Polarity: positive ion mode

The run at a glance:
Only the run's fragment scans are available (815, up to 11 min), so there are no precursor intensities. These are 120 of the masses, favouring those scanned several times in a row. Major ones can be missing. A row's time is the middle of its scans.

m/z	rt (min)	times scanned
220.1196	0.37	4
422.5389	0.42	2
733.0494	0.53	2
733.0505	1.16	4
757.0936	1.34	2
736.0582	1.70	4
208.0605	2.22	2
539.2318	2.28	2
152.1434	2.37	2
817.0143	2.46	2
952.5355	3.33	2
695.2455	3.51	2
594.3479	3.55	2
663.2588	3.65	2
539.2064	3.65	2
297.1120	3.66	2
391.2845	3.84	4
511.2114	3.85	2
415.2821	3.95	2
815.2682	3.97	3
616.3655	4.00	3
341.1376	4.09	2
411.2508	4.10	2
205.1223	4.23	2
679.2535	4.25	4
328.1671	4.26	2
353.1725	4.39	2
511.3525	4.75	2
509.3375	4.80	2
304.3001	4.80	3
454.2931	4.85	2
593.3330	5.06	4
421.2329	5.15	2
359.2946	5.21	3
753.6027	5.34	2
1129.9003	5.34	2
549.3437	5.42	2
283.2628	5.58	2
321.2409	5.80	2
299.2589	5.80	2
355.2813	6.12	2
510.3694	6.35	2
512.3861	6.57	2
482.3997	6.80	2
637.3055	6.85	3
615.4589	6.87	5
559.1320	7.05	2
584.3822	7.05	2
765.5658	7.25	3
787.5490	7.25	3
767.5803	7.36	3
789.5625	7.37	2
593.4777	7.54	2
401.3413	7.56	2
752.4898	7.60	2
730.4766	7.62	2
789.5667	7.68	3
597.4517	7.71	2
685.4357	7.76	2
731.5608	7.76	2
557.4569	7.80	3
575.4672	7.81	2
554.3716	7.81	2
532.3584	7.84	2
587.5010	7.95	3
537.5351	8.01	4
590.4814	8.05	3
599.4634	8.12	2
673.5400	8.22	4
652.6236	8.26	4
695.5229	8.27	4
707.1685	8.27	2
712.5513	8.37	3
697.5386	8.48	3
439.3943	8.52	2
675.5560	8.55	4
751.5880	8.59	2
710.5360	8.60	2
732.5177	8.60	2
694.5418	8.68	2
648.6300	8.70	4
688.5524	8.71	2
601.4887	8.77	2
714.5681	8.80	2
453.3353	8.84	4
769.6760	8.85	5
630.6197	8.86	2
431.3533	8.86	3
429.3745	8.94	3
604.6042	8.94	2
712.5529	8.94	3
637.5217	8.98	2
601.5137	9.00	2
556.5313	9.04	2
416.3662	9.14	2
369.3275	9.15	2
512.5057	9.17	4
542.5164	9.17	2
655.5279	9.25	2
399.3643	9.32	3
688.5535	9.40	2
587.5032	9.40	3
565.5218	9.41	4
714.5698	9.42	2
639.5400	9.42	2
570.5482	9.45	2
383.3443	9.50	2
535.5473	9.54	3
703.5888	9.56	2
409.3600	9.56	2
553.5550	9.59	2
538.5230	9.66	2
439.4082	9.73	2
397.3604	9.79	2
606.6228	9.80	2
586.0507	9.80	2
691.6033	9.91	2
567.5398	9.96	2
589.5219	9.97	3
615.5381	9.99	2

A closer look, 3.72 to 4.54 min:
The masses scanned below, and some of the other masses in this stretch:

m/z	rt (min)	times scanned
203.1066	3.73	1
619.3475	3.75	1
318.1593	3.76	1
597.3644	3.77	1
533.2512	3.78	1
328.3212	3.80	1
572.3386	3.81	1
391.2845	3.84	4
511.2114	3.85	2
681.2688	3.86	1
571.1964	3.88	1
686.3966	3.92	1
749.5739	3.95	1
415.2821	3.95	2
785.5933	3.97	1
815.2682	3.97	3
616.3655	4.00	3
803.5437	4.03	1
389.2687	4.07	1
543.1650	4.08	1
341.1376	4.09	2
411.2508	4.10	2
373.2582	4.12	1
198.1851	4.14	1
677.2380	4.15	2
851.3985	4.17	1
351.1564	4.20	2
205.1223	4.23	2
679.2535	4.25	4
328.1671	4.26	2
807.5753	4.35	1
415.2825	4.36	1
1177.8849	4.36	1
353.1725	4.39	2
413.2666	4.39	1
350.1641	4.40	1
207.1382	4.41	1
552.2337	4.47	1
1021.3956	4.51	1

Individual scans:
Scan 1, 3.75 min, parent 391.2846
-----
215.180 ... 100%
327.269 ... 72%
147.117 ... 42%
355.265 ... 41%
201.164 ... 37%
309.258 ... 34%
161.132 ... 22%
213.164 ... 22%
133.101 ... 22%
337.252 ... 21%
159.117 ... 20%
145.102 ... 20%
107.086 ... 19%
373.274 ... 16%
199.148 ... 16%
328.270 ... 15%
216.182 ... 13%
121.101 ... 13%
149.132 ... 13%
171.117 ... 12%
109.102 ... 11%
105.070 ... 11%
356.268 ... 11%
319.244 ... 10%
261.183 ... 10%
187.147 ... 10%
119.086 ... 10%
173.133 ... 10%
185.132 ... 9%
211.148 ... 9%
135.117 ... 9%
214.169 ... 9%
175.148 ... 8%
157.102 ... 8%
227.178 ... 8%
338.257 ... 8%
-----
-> [M+H]+, C24H38O4, CC(CCC(=O)O)C1CCC2C3CCC4CC(O)CCC4(C)C3CC(=O)C12C, 12-Ketolithocholic acid [level 2]

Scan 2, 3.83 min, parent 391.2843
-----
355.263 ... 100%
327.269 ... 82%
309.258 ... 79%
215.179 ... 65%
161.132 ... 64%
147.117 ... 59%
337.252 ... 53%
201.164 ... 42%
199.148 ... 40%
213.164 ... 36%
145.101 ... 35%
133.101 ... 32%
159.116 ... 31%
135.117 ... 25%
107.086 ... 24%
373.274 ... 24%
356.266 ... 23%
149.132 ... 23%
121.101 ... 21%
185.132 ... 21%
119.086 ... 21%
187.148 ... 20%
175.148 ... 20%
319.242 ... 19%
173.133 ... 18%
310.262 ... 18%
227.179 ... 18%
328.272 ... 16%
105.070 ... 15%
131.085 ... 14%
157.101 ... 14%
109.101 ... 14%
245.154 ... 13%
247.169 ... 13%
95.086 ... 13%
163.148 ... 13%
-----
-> Assigned ions: 355.263 C24H35O2+, 327.269 C23H35O+. Neutral formula C24H38O4 ([M+H]+); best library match 12-Ketolithocholic acid, SMILES CC(CCC(=O)O)C1CCC2C3CCC4CC(O)CCC4(C)C3CC(=O)C12C.

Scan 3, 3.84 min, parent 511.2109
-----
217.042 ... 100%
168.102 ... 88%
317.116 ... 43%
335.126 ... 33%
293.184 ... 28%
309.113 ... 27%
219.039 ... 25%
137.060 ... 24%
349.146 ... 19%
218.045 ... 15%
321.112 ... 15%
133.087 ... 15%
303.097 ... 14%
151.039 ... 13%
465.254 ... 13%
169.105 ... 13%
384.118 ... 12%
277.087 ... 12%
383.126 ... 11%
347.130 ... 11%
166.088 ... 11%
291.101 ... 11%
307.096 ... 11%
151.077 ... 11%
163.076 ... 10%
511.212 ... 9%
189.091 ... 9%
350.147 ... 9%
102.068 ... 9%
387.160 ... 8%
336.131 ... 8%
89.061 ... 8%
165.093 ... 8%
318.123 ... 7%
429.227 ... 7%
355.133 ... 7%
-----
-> Fragments with one fitting formula: 133.087 C6H13O3+.

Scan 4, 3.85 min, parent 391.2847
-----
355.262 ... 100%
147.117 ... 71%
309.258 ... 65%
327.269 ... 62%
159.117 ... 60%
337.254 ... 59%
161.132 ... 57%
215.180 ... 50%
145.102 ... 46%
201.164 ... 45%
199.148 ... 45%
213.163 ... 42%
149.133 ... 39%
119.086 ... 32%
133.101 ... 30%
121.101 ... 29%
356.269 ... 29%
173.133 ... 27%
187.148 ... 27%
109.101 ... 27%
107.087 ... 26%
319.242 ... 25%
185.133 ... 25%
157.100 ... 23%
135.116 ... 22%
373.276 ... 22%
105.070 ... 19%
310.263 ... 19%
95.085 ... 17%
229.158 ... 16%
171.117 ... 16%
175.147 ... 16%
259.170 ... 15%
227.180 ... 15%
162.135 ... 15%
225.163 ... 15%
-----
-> Neutral losses: H4O2 (two waters) to 355.262. 12-Ketolithocholic acid, C24H38O4, [M+H]+, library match (level 2). SMILES CC(CCC(=O)O)C1CCC2C3CCC4CC(O)CCC4(C)C3CC(=O)C12C

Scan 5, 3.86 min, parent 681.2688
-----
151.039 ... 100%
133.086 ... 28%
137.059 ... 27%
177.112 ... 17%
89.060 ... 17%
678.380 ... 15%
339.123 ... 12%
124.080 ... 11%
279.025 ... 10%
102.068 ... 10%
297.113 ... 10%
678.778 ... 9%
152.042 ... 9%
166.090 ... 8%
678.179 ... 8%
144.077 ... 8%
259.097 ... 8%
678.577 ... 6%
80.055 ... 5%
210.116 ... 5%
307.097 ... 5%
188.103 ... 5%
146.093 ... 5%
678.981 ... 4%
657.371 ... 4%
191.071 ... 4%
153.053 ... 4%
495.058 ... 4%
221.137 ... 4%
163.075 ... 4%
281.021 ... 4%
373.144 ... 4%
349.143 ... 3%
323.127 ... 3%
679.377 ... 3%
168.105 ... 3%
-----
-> Assigned ions: 339.123 C20H19O5+, 297.113 C18H17O4+, 151.039 C8H7O3+, 137.059 C8H9O2+. Tentatively Ramonanin B, (rel)-, C=C1C(c2ccc(O)c(OC)c2)OC(c2ccc(O)c(OC)c2)C12CCC1=C(C2)C(c2ccc(O)c(OC)c2)OC1c1ccc(O)c(OC)c1 (C40H40O10, [M+H]+). Estimated probability 0.55.
Possible structures for C40H40O10 [M+H]+ (probability): Ramonanin B, (rel)-, C=C1C(c2ccc(O)c(OC)c2)OC(c2ccc(O)c(OC)c2)C12CCC1=C(C2)C(c2ccc(O)c(OC)c2)OC1c1ccc(O)c(OC)c1: 55%; something else: 45%

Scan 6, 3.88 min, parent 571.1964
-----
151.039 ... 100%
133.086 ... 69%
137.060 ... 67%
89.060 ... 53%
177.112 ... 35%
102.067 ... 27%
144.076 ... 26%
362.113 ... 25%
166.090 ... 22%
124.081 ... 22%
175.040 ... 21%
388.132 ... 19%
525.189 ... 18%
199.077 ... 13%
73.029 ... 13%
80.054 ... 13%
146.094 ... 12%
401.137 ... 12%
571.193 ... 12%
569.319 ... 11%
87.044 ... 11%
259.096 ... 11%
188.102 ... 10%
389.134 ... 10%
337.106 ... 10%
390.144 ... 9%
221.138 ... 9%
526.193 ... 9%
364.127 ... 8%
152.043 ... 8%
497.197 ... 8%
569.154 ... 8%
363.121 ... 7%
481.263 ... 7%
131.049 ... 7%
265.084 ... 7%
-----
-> Fragments with one fitting formula: 144.076 C5H10N3O2+, 89.060 C4H9O2+, 87.044 C4H7O2+, 73.029 C3H5O2+. Often a marker: 89.060 (polyethylene glycol unit); isomers are possible.

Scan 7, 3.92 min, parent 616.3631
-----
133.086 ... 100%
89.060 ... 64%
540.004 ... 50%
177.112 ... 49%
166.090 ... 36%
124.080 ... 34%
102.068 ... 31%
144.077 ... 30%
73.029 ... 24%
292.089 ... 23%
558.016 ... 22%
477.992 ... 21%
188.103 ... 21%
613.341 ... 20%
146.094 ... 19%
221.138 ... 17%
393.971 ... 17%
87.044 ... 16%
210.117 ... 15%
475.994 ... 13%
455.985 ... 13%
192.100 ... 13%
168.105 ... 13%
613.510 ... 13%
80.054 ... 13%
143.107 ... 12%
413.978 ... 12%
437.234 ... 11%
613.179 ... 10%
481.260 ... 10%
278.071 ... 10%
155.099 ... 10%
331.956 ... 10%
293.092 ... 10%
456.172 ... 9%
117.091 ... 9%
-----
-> Fragments with one fitting formula: 143.107 C8H15O2+, 117.091 C6H13O2+, 89.060 C4H9O2+, 87.044 C4H7O2+, 73.029 C3H5O2+. Often a marker: 89.060 (polyethylene glycol unit); isomers are possible.

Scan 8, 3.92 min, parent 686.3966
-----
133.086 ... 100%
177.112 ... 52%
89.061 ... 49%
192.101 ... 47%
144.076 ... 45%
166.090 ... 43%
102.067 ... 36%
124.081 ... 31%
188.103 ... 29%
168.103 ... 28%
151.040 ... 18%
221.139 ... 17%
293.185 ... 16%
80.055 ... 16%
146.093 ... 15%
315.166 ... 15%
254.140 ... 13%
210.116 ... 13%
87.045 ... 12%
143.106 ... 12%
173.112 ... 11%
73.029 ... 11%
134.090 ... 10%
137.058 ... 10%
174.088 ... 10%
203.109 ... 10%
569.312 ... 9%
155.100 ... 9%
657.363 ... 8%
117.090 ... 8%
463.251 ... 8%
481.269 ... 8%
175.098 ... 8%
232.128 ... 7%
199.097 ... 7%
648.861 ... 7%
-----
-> Fragments with one fitting formula: 168.103 C9H14NO2+, 144.076 C5H10N3O2+, 133.086 C6H13O3+, 87.045 C4H7O2+, 73.029 C3H5O2+. Often a marker: 133.086 (polyethylene glycol unit); isomers are possible.

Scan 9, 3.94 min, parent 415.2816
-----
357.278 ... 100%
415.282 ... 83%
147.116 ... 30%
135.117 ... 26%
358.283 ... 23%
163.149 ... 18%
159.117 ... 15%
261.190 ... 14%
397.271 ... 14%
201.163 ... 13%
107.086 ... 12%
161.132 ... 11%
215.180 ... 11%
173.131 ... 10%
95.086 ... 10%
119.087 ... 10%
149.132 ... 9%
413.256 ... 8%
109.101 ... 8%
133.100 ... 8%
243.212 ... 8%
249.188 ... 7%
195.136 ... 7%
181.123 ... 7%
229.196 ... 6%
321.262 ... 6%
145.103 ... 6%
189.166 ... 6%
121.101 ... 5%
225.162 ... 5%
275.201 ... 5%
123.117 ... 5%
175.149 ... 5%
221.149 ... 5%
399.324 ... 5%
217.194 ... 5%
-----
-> Fragments: 147.116 C11H15+, 135.117 C10H15+. ChenoDeoxyCholic acid, C24H40O4, [M+Na]+, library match (level 2). SMILES CC(CCC(=O)O)C1CCC2C3C(O)CC4CC(O)CCC4(C)C3CCC12C The isomer Isodeoxycholic acid (CC(CCC(=O)O)C1CCC2C3C(O)CC4CCCCC4(C)C3CC(O)C12C) fits about as well. Belongs to Steroids and steroid derivatives.

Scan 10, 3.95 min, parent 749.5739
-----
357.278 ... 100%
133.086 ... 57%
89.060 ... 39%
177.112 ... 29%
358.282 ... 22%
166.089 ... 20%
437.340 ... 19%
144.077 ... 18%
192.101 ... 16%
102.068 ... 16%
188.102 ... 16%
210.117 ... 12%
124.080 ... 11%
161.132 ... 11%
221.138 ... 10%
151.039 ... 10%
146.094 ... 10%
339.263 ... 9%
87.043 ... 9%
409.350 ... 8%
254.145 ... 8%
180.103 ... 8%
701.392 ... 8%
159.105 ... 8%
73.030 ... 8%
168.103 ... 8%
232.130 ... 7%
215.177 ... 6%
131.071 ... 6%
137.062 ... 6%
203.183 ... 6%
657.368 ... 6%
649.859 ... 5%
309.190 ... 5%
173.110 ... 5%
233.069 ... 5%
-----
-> Best ion formula, uncertain: C48H77O6+. Estimated probability 0.56.

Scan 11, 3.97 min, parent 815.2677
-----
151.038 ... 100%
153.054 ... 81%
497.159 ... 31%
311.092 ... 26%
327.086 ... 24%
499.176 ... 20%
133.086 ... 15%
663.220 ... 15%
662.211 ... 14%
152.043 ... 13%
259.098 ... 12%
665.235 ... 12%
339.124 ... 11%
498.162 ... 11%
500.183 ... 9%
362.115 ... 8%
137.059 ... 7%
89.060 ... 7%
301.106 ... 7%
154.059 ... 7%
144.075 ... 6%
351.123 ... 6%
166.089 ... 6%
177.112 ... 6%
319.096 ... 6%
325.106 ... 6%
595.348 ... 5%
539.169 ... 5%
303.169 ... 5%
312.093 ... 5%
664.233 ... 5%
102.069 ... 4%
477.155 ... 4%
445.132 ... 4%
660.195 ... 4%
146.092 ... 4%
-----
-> Fragments with one fitting formula: 133.086 C6H13O3+, 89.060 C4H9O2+. Often a marker: 133.086 (polyethylene glycol unit); isomers are possible.

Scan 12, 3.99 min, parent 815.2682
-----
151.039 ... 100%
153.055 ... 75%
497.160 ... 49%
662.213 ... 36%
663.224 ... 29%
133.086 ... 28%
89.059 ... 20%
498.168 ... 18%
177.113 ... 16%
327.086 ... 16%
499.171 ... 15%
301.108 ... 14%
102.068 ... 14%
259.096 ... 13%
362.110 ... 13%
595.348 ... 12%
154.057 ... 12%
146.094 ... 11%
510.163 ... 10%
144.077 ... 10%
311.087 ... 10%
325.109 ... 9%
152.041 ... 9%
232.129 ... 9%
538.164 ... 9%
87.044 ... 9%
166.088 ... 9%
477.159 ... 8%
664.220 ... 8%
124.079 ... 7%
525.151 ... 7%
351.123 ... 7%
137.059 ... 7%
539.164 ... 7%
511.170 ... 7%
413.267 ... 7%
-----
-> Fragments with one fitting formula: 153.055 C8H9O3+, 144.077 C5H10N3O2+, 133.086 C6H13O3+, 87.044 C4H7O2+. Often a marker: 133.086 (polyethylene glycol unit); isomers are possible.

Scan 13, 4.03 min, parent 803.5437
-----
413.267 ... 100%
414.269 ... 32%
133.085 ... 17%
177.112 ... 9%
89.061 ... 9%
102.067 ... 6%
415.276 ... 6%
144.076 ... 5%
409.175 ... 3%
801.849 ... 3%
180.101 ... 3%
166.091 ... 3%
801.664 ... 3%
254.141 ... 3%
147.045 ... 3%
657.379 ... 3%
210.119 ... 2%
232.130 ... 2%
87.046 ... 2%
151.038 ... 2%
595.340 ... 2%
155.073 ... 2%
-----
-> The ion is C48H76NaO8+. A better scan would help confirm this. Estimated probability 0.91.

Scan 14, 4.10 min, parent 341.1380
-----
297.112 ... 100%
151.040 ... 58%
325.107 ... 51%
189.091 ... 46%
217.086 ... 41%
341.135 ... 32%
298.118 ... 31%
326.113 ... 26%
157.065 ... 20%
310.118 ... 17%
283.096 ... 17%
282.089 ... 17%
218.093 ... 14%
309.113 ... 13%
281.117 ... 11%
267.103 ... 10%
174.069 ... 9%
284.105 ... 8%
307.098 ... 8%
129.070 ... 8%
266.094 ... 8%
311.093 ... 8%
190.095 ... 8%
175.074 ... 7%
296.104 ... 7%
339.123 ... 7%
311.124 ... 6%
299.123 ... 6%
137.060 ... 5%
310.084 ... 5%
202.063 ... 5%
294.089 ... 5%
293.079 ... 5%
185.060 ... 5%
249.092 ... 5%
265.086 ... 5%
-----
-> Peaks explained: 325.107 C19H17O5+, 297.112 C18H17O4+, 189.091 C12H13O2+, 151.040 C8H7O3+. Level 3: C20H20O5 | [M+H]+ | alpha-guaiaconic acid or isomer | COc1cc(-c2oc(-c3ccc(O)c(OC)c3)c(C)c2C)ccc1O. Compound class: Benzenoids > Phenols.

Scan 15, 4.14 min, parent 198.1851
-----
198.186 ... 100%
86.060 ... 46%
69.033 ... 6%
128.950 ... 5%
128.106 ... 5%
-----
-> Assigned product ions: 128.106 C7H14NO+, 86.060 C4H8NO+, 69.033 C4H5O+. C12H24NO+; most likely C12H23NO as [M+H]+. No structure assigned. Estimated probability 0.91.
Possible structures for C12H23NO [M+H]+ (probability): N-Octyl-2-pyrrolidone, CCCCCCCCN1CCCC1=O: 35%; Azacyclotridecan-2-one, O=C1CCCCCCCCCCCN1: 4%; something else: 61%

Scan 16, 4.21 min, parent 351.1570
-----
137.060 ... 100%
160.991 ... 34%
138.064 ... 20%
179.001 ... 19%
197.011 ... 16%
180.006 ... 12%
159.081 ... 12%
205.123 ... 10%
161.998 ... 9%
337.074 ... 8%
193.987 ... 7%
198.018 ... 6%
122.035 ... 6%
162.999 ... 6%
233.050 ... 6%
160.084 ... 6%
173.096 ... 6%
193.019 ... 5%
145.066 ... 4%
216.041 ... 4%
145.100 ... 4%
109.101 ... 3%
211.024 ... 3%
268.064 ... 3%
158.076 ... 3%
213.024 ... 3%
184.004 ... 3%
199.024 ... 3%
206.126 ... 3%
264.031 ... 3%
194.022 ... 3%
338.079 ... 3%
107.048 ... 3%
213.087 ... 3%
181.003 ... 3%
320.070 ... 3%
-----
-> Fragments: 205.123 C13H17O2+, 173.096 C12H13O+, 159.081 C11H11O+, 137.060 C8H9O2+. C20H24NaO4+; most likely C20H24O4 as [M+Na]+. No structure assigned. Estimated probability 0.92.
Possible structures for C20H24O4 [M+Na]+ (probability): Guaiacin, COc1cc(C2c3cc(O)c(OC)cc3CC(C)C2C)ccc1O: 16%; Dihydrodehydrodiisoeugenol, CCCc1cc(OC)c2c(c1)C(C)C(c1ccc(O)c(OC)c1)O2: 5%; something else: 79%

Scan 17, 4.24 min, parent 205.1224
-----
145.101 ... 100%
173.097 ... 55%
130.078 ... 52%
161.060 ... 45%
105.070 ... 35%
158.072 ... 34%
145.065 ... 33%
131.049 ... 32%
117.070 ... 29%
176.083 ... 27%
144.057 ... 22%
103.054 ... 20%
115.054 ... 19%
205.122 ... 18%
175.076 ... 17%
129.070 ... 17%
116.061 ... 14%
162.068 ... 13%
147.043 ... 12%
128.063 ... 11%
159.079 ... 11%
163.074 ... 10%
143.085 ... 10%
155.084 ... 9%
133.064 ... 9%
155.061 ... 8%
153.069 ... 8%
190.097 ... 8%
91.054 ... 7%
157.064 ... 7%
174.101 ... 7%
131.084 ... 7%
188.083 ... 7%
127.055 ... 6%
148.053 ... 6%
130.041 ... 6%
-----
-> Assigned ions: 173.097 C12H13O+, 161.060 C10H9O2+, 145.101 C11H13+, 105.070 C8H9+. The ion is C13H17O2+. Estimated probability 0.98.

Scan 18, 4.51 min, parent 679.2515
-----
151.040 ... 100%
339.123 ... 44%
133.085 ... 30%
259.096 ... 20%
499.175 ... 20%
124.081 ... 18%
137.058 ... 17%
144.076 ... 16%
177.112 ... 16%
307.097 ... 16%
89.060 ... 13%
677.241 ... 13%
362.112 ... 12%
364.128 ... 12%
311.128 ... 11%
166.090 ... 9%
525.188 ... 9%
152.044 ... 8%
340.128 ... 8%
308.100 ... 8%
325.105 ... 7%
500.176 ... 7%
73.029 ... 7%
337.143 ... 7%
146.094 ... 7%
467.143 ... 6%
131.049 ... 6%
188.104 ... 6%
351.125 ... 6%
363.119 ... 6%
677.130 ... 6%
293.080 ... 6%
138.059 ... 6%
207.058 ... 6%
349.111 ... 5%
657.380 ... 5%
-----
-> Fragments with one fitting formula: 144.076 C5H10N3O2+, 89.060 C4H9O2+, 73.029 C3H5O2+.

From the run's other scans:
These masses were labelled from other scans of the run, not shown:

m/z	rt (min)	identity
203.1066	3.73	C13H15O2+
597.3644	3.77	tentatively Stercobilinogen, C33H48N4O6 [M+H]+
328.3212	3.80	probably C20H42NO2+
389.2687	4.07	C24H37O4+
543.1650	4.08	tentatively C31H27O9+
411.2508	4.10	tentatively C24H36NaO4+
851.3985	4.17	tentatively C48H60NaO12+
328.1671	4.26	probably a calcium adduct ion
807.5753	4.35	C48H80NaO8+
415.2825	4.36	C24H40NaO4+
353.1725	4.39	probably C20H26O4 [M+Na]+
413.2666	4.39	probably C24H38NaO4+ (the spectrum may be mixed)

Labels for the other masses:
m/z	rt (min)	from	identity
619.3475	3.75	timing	probably [M+Na]+ of the molecule that gives 597.3644 (tentatively Stercobilinogen)
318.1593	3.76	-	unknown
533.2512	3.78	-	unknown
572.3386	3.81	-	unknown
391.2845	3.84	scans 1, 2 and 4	putatively 12-Ketolithocholic acid, C24H38O4 [M+H]+
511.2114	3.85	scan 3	unknown
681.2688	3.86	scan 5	tentatively Ramonanin B, (rel)-, C40H40O10 [M+H]+
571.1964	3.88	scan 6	unknown
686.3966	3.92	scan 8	unknown
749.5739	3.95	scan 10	tentatively C48H77O6+
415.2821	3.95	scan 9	putatively ChenoDeoxyCholic acid or an isomer, C24H40O4 [M+Na]+
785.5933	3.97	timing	probably [2M+H]+ of the molecule that gives 415.2821 (putatively ChenoDeoxyCholic acid or an isomer)
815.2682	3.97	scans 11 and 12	unknown
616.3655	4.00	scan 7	unknown
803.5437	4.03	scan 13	probably C48H76NaO8+
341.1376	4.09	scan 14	tentatively alpha-guaiaconic acid or an isomer, C20H20O5 [M+H]+
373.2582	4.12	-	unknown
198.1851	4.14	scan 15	probably C12H23NO [M+H]+
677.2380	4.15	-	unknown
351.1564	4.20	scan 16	probably C20H24O4 [M+Na]+
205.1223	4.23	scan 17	C13H17O2+
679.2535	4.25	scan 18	unknown
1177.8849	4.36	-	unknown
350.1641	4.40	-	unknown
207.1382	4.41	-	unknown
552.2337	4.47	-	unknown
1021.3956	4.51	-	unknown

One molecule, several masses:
- At 3.77 min, 2 masses probably come from one molecule, tentatively Stercobilinogen (C33H48N4O6): 597.3644 [M+H]+ and 619.3475 [M+Na]+.
- At 3.95 min, 2 masses probably come from one molecule, putatively ChenoDeoxyCholic acid or an isomer (C24H40O4): 415.2821 [M+Na]+ and 785.5933 [2M+H]+.